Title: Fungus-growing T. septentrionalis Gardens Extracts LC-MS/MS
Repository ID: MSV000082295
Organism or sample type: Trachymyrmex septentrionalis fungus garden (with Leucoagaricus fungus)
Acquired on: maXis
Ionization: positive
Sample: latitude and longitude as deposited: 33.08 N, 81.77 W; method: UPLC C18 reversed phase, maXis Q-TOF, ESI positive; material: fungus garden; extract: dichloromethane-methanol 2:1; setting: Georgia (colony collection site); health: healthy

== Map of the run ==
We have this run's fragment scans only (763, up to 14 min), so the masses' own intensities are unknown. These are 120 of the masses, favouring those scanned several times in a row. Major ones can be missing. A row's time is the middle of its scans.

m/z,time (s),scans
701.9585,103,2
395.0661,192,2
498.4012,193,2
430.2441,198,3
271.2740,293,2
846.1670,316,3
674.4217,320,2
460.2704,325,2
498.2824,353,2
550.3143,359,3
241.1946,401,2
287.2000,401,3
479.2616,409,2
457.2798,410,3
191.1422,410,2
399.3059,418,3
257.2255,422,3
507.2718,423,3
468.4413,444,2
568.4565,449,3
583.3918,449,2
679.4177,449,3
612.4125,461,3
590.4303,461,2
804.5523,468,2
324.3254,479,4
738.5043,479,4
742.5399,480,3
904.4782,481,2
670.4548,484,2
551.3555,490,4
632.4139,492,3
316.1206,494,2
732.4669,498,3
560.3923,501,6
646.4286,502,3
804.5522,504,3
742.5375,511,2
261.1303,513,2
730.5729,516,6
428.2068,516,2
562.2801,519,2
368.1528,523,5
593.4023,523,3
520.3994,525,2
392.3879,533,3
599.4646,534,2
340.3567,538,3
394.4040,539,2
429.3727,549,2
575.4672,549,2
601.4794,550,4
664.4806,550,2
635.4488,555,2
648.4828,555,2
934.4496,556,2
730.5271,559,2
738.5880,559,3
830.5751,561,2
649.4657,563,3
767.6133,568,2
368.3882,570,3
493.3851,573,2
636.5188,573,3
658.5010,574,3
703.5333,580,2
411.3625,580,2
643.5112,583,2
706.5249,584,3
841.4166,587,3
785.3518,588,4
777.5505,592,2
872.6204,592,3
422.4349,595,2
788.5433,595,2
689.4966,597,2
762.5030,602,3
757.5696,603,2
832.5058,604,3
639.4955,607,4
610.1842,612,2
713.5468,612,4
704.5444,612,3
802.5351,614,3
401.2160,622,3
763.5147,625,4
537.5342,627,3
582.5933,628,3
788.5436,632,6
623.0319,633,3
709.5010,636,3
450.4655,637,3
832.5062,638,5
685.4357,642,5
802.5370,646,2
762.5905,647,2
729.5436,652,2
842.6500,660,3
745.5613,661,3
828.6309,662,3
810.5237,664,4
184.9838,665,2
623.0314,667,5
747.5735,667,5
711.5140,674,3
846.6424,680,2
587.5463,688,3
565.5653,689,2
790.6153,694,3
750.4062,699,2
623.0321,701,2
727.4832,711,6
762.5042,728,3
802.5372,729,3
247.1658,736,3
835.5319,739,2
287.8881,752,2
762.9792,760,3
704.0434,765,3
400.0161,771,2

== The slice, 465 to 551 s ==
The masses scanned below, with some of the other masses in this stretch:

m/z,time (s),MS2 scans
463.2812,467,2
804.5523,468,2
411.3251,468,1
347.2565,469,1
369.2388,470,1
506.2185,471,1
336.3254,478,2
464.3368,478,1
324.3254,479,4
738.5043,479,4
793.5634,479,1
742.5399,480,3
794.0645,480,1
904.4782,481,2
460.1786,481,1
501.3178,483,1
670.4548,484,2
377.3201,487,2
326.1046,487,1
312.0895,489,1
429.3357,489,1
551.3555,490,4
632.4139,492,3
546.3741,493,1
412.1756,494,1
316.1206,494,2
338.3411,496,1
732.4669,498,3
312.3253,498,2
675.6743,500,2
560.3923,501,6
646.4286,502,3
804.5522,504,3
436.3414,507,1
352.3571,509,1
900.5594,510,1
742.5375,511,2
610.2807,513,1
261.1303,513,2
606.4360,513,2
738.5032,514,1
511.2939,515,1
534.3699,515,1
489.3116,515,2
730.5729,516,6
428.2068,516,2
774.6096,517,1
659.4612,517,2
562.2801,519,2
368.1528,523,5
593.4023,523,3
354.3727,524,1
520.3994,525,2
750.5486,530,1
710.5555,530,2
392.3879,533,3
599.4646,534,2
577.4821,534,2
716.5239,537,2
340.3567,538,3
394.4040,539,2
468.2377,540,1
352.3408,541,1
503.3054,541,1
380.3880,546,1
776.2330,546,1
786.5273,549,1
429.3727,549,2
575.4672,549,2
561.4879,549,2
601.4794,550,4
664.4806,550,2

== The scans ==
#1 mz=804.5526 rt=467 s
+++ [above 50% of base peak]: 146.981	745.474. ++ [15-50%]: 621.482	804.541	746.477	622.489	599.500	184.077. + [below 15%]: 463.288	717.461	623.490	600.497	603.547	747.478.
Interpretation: Tentatively the lipid PC 36:4 (C44H80NO8P, [M+Na]+).
Annotated peaks:
- 745.474 C41H71NaO8P+ loss of C3H9N
- 184.077 C12H10NO+
- 146.981 C2H5NaO4P+

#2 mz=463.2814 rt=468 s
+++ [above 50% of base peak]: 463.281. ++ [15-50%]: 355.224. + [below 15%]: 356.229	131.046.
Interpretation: Likely formula C28H40O4 ([M+Na]+, ion C28H40NaO4+).
Annotated peaks:
- 463.281 C28H40NaO4+ precursor
- 355.224 C21H32NaO3+
- 131.046 C7H8NaO+
Candidates for C28H40O4 [M+Na]+, with the chance of each:
- 0.48 Jiangxienone, CC(C)C(C)C=CC(C)C1CCC2C(=CC(=O)OC3(C)CCC=CC3=O)C(=O)CCC21C
- 0.52 something else

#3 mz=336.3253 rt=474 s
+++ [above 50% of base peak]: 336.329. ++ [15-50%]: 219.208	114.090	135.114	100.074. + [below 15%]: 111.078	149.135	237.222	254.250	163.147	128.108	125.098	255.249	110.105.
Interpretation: Ion formula probably C22H42NO+. This scan alone may not settle the call.

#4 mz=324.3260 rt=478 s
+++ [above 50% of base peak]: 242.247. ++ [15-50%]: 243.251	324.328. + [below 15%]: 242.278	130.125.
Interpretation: Likely formula C21H41NO ([M+H]+, ion C21H42NO+). This scan alone may not settle the call.
Annotated peaks:
- 324.328 C21H42NO+ precursor
- 242.247 C15H32NO+ loss of C6H10
Candidates for C21H41NO [M+H]+, with the chance of each:
- 0.20 CCCCCCCCCCCCCCC(=O)NC1CCCCC1 (in silico)
- 0.80 something else

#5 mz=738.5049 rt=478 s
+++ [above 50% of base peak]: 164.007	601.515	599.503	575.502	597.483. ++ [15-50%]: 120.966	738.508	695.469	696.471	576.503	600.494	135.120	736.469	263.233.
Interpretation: Ion formula probably C41H73NO8P+. Likely class: Glycerophospholipids.
Annotated peaks:
- 738.508 C41H73NO8P+ precursor
- 696.471 C39H69O8P+•
- 695.469 C39H68O8P+ loss of C2H5N
- 599.503 C39H67O4+
- 575.502 C37H67O4+

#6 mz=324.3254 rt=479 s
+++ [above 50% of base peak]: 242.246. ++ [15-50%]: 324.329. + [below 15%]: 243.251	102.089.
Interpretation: Likely formula C21H41NO ([M+H]+, ion C21H42NO+). This scan alone may not settle the call.
Annotated peaks:
- 324.329 C21H42NO+ precursor
- 242.246 C15H32NO+ loss of C6H10

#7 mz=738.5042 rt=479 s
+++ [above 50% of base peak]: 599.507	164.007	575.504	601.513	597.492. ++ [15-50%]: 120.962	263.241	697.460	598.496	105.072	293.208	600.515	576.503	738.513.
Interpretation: Tentatively the lipid PE 34:2 (C39H74NO8P, [M+Na]+).
Annotated peaks:
- 738.513 C39H74NNaO8P+ precursor
- 600.515 C35H71NO4P+
- 293.208 C16H30NaO3+

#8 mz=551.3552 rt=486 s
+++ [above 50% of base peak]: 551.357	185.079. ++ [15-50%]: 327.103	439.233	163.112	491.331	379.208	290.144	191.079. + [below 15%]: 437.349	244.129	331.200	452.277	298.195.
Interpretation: Likely formula C29H52O8 ([M+Na]+, ion C29H52NaO8+). This scan alone may not settle the call.
Annotated peaks:
- 551.357 C29H52NaO8+ precursor
- 439.233 C21H36NaO8+
- 437.349 C23H49O7+
- 379.208 C19H32NaO6+
- 327.103 C13H20NaO8+
- 298.195 C20H26O2+•
- 185.079 C7H14NaO4+
- 163.112 C11H15O+

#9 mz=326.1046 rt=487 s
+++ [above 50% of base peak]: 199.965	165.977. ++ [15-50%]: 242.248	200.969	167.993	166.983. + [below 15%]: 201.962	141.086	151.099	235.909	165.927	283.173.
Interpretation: Candidate ion formulas, none certain: C15H20NO5S+ 0.14.

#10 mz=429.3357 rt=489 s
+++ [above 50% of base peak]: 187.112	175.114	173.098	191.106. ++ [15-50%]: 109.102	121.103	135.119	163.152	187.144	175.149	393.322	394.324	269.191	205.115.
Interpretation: Ion formula C28H45O3+; adduct and structure open. Some main peaks are unassigned, so the spectrum may be mixed.

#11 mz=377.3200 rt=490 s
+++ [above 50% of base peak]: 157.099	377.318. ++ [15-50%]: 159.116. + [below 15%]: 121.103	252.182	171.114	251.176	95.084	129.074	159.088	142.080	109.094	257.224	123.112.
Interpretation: Ion formula probably C28H41+. This ion alone may not settle the call. Some main peaks are unassigned, so the spectrum may be mixed.

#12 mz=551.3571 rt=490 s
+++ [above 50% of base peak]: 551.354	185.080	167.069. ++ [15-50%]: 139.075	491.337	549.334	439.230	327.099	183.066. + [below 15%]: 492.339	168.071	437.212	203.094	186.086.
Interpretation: Likely formula C29H52O8 ([M+Na]+, ion C29H52NaO8+).
Annotated peaks:
- 551.354 C29H52NaO8+ precursor
- 439.230 C21H36NaO8+
- 437.212 C21H34NaO8+
- 185.080 C9H13O4+
- 183.066 C9H11O4+
- 167.069 C7H12NaO3+
- 139.075 C8H11O2+

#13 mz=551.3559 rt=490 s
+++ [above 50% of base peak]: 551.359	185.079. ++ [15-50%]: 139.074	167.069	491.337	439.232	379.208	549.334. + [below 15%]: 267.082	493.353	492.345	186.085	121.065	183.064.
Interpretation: Likely formula C29H52O8 ([M+Na]+, ion C29H52NaO8+).
Annotated peaks:
- 551.359 C29H52NaO8+ precursor
- 439.232 C21H36NaO8+
- 379.208 C19H32NaO6+
- 185.079 C7H14NaO4+
- 167.069 C7H12NaO3+
- 121.065 C8H9O+

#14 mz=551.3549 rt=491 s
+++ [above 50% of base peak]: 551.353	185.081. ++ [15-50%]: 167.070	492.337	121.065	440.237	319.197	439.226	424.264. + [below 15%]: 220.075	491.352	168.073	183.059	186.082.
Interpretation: Ion formula probably C29H52NaO8+. This scan alone may not settle the call.

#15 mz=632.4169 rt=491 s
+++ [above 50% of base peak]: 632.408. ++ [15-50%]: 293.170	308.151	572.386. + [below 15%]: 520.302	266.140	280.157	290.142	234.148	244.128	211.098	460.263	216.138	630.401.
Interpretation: No annotation.

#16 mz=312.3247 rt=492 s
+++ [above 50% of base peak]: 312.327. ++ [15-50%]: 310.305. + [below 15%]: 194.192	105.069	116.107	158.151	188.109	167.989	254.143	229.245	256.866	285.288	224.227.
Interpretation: Ion formula probably C20H42NO+. This scan alone may not settle the call.

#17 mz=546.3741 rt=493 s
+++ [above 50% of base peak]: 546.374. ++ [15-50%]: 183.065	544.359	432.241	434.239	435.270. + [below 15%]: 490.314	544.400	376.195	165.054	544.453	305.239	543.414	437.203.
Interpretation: Losses from the precursor: C4H8 to 490.314.

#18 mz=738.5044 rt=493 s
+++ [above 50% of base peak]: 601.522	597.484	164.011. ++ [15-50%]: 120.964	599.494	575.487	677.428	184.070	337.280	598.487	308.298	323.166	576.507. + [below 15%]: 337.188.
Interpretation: Ion formula probably C39H74NNaO8P+. Likely class: Glycerophospholipids.
Annotated peaks:
- 597.484 C37H66NaO4+
- 323.166 C21H23O3+

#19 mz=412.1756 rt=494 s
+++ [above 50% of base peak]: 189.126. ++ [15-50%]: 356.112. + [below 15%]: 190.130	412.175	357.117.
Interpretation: Likely metal adduct ion.

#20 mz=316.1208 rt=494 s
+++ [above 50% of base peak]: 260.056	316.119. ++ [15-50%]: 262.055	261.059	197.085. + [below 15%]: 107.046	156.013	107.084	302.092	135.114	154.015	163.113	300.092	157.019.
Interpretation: Ion formula C17H19ClN3O+; adduct and structure open. This scan alone may not settle the call.

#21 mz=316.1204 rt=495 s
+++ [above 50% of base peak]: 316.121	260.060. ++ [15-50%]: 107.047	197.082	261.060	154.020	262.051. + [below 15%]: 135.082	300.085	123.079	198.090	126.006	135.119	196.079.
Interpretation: Likely Bumetrizole, Cc1cc(-n2nc3ccc(Cl)cc3n2)c(O)c(C(C)(C)C)c1 (C17H18ClN3O, [M+H]+). Likely class: Azoles.
Annotated peaks:
- 316.121 C17H19ClN3O+ precursor
- 260.060 C13H11ClN3O+ (piece *c1cc(C)cc(-n2nc3ccc(Cl)cc3n2)c1O)
- 198.090 C13H12NO+
- 197.082 C13H11NO+•
- 135.082 C9H11O+
- 123.079 C6H9N3+•
- 107.047 C5H5N3+•
Candidates for C17H18ClN3O [M+H]+, with the chance of each:
- 0.85 Bumetrizole, Cc1cc(-n2nc3ccc(Cl)cc3n2)c(O)c(C(C)(C)C)c1
- 0.15 something else

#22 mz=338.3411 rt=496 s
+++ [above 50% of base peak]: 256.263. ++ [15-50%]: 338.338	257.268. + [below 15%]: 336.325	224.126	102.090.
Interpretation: [M+H]+ of C22H43NO; a weak lead is N-cyclohexylhexadecanamide, CCCCCCCCCCCCCCCC(=O)NC1CCCCC1 or something close to it. This scan alone may not settle the call.
Annotated peaks:
- 338.338 C22H44NO+ precursor
- 256.263 C16H34NO+ loss of C6H10

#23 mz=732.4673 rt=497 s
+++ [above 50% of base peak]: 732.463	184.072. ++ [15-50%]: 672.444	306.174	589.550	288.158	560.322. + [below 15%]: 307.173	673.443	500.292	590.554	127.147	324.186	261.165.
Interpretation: Losses from the precursor: C2H4O2 to 672.444.

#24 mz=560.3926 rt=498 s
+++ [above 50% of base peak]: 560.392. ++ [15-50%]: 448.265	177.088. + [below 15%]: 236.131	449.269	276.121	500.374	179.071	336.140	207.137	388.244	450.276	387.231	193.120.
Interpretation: Likely formula C31H55NO6 ([M+Na]+, ion C31H55NNaO6+). This scan alone may not settle the call.
Annotated peaks:
- 560.392 C31H55NNaO6+ precursor
- 448.265 C23H39NNaO6+
- 388.244 C21H35NNaO4+
- 336.140 C15H23NNaO6+
- 276.121 C13H19NNaO4+
- 193.120 C10H18NaO2+
- 179.071 C10H11O3+
- 177.088 C9H14NaO2+

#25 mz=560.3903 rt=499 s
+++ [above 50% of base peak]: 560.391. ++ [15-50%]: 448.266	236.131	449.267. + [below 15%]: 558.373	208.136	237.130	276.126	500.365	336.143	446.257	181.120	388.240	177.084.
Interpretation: Ion formula probably C31H55NNaO6+. This scan alone may not settle the call.

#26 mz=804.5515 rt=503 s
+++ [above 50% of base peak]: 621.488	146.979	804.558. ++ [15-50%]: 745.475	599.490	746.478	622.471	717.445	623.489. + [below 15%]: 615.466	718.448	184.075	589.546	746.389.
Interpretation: Probably PC 38:7, C46H78NO8P, as [M+H]+.
Annotated peaks:
- 804.558 C46H79NO8P+ precursor
- 746.478 C42H69NO8P+ loss of C4H10
- 745.475 C43H70O8P+ loss of C3H9N
- 718.448 C40H65NO8P+ loss of C6H14
- 717.445 C41H66O8P+ loss of C5H13N
- 184.075 C12H10NO+

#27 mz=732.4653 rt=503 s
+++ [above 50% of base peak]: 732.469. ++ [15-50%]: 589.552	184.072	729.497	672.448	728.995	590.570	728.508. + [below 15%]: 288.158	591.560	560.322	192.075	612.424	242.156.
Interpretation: Losses from the precursor: C2H4O2 to 672.448.

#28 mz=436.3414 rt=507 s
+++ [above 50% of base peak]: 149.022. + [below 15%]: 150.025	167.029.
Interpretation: Ion formula probably C26H46NO4+. This scan alone may not settle the call. Some main peaks are unassigned, so the spectrum may be mixed.

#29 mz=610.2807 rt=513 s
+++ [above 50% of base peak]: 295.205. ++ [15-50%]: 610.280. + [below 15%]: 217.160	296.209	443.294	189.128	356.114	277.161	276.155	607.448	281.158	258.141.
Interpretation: Candidate ion formulas, none certain: C37H40NO7+ 0.22.

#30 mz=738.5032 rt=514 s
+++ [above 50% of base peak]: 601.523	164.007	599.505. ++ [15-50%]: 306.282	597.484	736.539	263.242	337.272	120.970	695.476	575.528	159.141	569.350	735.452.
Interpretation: Ion formula probably C39H74NNaO8P+. Likely class: Glycerophospholipids.
Annotated peaks:
- 597.484 C37H66NaO4+
- 306.282 C20H36NO+
- 164.007 C2H8NNaO4P+

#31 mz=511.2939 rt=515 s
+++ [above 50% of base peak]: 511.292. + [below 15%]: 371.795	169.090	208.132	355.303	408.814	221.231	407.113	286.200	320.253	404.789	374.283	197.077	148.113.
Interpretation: Ion formula C29H45NaO4P+; adduct and structure open. This ion alone may not settle the call.

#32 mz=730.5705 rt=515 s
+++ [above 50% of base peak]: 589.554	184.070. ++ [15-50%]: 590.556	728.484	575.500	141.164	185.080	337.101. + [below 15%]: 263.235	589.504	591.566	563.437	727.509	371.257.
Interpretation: Ion formula probably C41H81NO7P+. Likely class: Glycerophospholipids.
Annotated peaks:
- 589.554 C39H73O3+
- 575.500 C37H67O4+
- 185.080 C9H13O4+
- 141.164 C10H21+

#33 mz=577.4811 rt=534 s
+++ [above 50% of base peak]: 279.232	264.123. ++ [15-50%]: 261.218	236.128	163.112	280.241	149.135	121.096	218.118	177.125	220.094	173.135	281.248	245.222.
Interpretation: Ion formula probably C36H65O5+. This ion alone may not settle the call. Some main peaks are unassigned, so the spectrum may be mixed.

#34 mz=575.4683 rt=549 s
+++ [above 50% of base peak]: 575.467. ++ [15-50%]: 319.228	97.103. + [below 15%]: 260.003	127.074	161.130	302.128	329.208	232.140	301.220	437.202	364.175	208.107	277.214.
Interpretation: Ion formula probably C36H63O5+.

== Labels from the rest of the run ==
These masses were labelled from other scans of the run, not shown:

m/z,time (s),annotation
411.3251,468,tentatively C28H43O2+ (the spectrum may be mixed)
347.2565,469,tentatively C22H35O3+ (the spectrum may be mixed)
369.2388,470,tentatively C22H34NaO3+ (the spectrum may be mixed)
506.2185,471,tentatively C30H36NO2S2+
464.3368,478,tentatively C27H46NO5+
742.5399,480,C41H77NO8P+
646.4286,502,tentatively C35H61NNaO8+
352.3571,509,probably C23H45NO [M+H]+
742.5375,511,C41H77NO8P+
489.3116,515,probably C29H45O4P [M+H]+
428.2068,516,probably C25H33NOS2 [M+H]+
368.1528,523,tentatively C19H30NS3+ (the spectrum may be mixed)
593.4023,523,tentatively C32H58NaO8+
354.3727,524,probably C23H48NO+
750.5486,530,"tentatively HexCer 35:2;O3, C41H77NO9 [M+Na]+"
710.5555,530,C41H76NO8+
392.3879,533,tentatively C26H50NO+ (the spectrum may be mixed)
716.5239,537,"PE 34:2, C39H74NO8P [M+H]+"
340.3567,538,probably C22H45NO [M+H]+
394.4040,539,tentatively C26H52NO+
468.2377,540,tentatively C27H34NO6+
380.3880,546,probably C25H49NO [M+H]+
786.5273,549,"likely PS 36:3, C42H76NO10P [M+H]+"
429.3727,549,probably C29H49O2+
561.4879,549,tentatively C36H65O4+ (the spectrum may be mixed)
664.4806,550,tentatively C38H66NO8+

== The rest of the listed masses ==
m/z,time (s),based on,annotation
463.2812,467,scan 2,probably C28H40O4 [M+Na]+
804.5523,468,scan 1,"tentatively PC 36:4, C44H80NO8P [M+Na]+"
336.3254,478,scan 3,tentatively C22H42NO+
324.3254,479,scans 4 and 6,probably C21H41NO [M+H]+
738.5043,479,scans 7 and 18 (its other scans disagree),"tentatively PE 34:2, C39H74NO8P [M+Na]+"
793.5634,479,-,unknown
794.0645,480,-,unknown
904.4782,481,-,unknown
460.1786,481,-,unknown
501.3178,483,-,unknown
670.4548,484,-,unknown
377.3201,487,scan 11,tentatively C28H41+ (the spectrum may be mixed)
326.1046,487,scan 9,unknown
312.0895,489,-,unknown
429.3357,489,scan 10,probably C28H45O3+ (the spectrum may be mixed)
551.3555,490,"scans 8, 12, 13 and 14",probably C29H52O8 [M+Na]+
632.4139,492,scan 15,unknown
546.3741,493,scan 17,unknown
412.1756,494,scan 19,probably a metal adduct ion
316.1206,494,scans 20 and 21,"likely Bumetrizole, C17H18ClN3O [M+H]+, usually a lab contaminant"
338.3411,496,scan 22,"tentatively N-cyclohexylhexadecanamide or an isomer, C22H43NO [M+H]+, usually a lab contaminant"
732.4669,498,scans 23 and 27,unknown
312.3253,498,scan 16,tentatively C20H42NO+
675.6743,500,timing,"probably [2M+H]+ of the molecule that gives 338.3411 (tentatively N-cyclohexylhexadecanamide or an isomer), usually a lab contaminant"
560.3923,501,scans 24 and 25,probably C31H55NO6 [M+Na]+
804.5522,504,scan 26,"likely PC 38:7, C46H78NO8P [M+H]+"
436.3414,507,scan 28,tentatively C26H46NO4+ (the spectrum may be mixed)
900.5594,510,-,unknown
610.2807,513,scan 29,unknown
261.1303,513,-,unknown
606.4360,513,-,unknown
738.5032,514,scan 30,tentatively C39H74NNaO8P+
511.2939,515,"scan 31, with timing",probably [M+Na]+ of the molecule that gives 489.3116 (C29H45O4P)
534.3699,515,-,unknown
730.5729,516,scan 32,tentatively C41H81NO7P+
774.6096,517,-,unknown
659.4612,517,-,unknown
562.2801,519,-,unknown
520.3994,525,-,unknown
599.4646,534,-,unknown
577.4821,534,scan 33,tentatively C36H65O5+ (the spectrum may be mixed)
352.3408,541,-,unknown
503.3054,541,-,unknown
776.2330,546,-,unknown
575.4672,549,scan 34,tentatively C36H63O5+
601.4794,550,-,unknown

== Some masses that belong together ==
- At 496 s, 2 masses probably come from one molecule, tentatively N-cyclohexylhexadecanamide or an isomer (C22H43NO), usually a lab contaminant: 338.3411 [M+H]+ and 675.6743 [2M+H]+.
- At 515 s, 2 masses probably come from one molecule, C29H45O4P: 489.3116 [M+H]+ and 511.2939 [M+Na]+.